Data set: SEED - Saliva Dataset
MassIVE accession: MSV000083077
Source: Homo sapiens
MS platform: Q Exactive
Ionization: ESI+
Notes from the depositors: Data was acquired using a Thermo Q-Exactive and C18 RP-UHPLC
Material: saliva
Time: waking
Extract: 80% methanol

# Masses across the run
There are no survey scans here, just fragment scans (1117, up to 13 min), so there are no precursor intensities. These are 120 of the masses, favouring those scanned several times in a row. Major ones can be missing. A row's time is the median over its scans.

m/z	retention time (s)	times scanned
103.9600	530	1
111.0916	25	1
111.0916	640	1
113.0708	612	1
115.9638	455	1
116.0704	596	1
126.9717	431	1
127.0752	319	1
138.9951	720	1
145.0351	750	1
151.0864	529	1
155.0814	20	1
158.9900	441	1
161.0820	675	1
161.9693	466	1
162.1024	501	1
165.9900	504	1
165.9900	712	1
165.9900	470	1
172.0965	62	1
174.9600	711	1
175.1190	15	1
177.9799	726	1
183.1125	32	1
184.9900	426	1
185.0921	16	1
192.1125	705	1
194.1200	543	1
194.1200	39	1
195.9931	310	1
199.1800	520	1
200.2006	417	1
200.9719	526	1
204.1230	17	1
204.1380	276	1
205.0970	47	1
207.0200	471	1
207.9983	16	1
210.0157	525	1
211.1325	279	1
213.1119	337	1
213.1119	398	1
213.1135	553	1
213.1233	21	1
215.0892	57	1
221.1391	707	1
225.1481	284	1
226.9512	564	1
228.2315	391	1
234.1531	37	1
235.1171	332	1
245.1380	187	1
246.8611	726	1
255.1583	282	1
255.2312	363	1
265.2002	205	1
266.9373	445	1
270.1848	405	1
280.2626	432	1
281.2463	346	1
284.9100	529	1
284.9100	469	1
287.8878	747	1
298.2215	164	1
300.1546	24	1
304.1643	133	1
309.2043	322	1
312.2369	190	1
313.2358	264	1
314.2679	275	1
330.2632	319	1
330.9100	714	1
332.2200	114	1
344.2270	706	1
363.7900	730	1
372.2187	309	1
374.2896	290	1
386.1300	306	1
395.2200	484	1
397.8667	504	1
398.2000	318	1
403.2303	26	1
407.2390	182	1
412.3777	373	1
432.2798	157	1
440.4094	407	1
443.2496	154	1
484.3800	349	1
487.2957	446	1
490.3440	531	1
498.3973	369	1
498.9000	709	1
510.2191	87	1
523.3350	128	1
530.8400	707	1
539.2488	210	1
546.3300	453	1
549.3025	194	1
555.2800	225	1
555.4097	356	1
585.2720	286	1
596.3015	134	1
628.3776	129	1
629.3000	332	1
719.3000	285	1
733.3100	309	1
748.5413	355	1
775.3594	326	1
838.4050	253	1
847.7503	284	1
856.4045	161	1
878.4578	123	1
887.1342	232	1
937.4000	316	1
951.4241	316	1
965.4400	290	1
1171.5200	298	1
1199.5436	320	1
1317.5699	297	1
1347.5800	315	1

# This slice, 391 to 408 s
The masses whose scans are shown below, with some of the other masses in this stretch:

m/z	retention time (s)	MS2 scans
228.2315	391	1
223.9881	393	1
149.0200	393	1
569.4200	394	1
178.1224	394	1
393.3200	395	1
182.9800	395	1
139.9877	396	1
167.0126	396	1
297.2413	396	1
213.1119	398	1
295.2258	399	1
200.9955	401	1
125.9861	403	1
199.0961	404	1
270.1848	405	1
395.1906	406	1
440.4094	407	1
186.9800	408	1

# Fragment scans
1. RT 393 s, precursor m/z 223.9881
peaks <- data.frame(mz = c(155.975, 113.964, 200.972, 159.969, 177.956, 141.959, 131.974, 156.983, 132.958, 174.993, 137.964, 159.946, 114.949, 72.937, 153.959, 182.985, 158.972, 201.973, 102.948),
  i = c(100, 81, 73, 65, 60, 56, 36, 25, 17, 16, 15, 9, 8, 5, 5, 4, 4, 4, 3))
Likely inorganic or metal-containing ion. Confidence 0.80.

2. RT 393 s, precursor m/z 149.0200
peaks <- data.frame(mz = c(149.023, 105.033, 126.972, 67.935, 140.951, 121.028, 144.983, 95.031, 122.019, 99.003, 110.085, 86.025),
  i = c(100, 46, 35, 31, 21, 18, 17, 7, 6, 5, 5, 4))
Ion formula probably C8H5O3+.

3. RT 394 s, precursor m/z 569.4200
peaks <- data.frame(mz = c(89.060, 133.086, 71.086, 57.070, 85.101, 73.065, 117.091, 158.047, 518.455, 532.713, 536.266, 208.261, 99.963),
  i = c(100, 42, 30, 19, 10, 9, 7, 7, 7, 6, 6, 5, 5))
[M+H]+ of C29H60O10; a weak lead is CCCCCCCCCCCOCCOCCOCCOCCOCCOCCOCCOCCOCCO or something close to it. Confidence 0.51.

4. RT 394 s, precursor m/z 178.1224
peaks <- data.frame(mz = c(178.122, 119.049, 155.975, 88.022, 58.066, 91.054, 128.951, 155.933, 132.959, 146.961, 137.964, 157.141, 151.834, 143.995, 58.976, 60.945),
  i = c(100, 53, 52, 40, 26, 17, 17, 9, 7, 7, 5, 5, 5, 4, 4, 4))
The ion is C11H16NO+.

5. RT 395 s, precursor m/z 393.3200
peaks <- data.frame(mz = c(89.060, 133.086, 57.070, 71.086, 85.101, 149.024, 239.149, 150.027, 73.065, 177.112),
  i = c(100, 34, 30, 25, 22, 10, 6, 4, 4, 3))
Likely 2-[2-[2-[2-(2-undecoxyethoxy)ethoxy]ethoxy]ethoxy]ethanol, CCCCCCCCCCCOCCOCCOCCOCCOCCO or a close isomer (C21H44O6, [M+H]+). Confidence 0.71.

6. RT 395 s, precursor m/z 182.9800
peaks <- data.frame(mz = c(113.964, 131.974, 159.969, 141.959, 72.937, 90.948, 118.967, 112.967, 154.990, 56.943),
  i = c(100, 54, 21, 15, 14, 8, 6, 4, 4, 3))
Likely inorganic or metal-containing ion. Confidence 0.80.

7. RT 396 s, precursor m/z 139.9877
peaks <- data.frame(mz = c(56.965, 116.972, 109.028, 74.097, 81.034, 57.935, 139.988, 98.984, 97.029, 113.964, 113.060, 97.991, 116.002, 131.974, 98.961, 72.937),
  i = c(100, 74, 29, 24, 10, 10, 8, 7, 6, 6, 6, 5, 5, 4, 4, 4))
Likely inorganic or metal-containing ion. A better scan would help confirm this. Confidence 0.78.

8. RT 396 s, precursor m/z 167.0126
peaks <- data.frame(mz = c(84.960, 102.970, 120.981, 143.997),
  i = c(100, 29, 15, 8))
Likely inorganic or metal-containing ion. Confidence 0.80.

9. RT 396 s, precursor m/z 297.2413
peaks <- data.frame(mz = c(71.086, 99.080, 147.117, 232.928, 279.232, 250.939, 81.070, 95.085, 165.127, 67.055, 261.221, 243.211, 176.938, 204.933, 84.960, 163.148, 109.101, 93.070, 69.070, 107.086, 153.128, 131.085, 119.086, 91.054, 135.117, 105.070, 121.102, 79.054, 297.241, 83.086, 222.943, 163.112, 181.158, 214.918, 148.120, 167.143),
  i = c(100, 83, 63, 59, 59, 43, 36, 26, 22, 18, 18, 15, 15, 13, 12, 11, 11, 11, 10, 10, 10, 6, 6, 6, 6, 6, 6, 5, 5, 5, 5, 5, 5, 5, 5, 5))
The ion is C18H33O3+. Confidence 1.00.

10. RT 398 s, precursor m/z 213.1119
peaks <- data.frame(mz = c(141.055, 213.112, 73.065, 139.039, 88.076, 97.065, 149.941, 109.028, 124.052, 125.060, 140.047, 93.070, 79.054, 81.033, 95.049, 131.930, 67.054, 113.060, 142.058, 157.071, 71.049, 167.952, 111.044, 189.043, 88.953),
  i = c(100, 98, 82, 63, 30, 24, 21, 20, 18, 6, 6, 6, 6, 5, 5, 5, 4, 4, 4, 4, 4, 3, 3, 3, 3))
Likely formula C11H16O4 ([M+H]+, ion C11H17O4+). Confidence 0.84.

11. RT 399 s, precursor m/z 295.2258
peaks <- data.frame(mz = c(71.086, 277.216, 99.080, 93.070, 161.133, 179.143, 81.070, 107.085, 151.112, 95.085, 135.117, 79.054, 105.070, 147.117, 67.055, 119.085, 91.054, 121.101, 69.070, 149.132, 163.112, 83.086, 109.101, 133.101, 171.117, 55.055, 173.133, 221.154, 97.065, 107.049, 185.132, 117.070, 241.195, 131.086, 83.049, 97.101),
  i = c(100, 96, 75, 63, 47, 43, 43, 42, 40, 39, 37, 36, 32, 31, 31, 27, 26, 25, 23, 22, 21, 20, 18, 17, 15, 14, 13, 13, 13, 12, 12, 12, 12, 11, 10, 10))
Likely formula C18H30O3 ([M+H]+, ion C18H31O3+). Confidence 0.95.

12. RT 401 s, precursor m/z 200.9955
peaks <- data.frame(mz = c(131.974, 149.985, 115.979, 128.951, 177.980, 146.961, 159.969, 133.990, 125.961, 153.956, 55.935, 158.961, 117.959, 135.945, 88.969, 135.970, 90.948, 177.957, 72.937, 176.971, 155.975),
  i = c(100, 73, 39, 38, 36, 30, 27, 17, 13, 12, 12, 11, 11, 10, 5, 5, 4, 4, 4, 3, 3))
Likely inorganic or metal-containing ion. Confidence 0.80.

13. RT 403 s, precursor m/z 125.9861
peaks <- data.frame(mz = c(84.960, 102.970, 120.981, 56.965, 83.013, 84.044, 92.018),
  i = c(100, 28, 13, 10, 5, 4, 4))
Likely calcium adduct ion: CaC3H4NO2+. Confidence 0.65.

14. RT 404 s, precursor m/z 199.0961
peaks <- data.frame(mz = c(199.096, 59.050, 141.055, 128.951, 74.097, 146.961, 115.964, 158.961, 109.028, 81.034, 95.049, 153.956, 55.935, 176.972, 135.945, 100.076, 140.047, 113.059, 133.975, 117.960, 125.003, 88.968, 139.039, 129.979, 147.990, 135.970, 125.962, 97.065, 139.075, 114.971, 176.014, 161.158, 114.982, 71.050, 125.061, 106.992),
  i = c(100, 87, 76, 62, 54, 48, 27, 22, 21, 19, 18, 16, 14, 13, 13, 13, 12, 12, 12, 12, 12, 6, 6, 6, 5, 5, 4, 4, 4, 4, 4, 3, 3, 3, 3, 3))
The ion is C10H15O4+. A better scan would help confirm this.

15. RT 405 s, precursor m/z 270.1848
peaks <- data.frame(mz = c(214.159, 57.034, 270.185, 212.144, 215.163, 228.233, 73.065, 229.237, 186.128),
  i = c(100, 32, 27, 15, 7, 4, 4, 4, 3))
Likely formula C18H23NO ([M+H]+, ion C18H24NO+). Confidence 0.95.

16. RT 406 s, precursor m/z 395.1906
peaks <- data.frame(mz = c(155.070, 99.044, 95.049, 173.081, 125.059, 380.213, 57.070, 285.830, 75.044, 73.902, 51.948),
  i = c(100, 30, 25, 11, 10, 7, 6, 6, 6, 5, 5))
Likely formula C17H30O10 ([M+H]+, ion C17H31O10+). A better scan would help confirm this. Confidence 0.74.
Ranked candidates for C17H30O10 [M+H]+:
  COCC1OC(OC2C3COC(O3)C(OC)C2OC)C(OC)C(OC)C1O (in silico), p=0.08
  COCC1OC(OC2C3COC(O3)C(O)C2OC)C(OC)C(OC)C1OC (in silico), p=0.03
  COCC1OC(OC2C=C(OC)C(O)OC2CO)C(OC)C(OC)C1OC, p=0.03
  other, p=0.86

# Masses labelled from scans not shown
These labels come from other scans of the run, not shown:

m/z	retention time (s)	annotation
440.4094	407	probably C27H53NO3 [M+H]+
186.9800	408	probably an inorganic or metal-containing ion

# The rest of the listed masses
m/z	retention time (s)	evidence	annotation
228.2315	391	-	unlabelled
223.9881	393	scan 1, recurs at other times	probably an inorganic or metal-containing ion (perhaps background, or a peak's tail)
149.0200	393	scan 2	tentatively C8H5O3+
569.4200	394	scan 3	tentatively CCCCCCCCCCCOCCOCCOCCOCCOCCOCCOCCOCCOCCO or an isomer, C29H60O10 [M+H]+, usually a lab contaminant
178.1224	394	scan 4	probably C11H16NO+
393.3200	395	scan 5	likely 2-[2-[2-[2-(2-undecoxyethoxy)ethoxy]ethoxy]ethoxy]ethanol or an isomer, C21H44O6 [M+H]+, usually a lab contaminant
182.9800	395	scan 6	probably an inorganic or metal-containing ion
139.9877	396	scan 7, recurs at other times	probably an inorganic or metal-containing ion (perhaps background, or a peak's tail)
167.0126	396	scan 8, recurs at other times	probably an inorganic or metal-containing ion (perhaps background, or a peak's tail)
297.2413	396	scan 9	C18H33O3+
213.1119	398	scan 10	probably C11H16O4 [M+H]+
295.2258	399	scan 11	probably C18H30O3 [M+H]+
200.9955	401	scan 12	probably an inorganic or metal-containing ion
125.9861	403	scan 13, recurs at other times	probably a calcium adduct ion (perhaps background, or a peak's tail)
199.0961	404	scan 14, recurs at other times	probably C10H15O4+ (perhaps background, or a peak's tail)
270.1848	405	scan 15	probably C18H23NO [M+H]+
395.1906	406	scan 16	probably C17H30O10 [M+H]+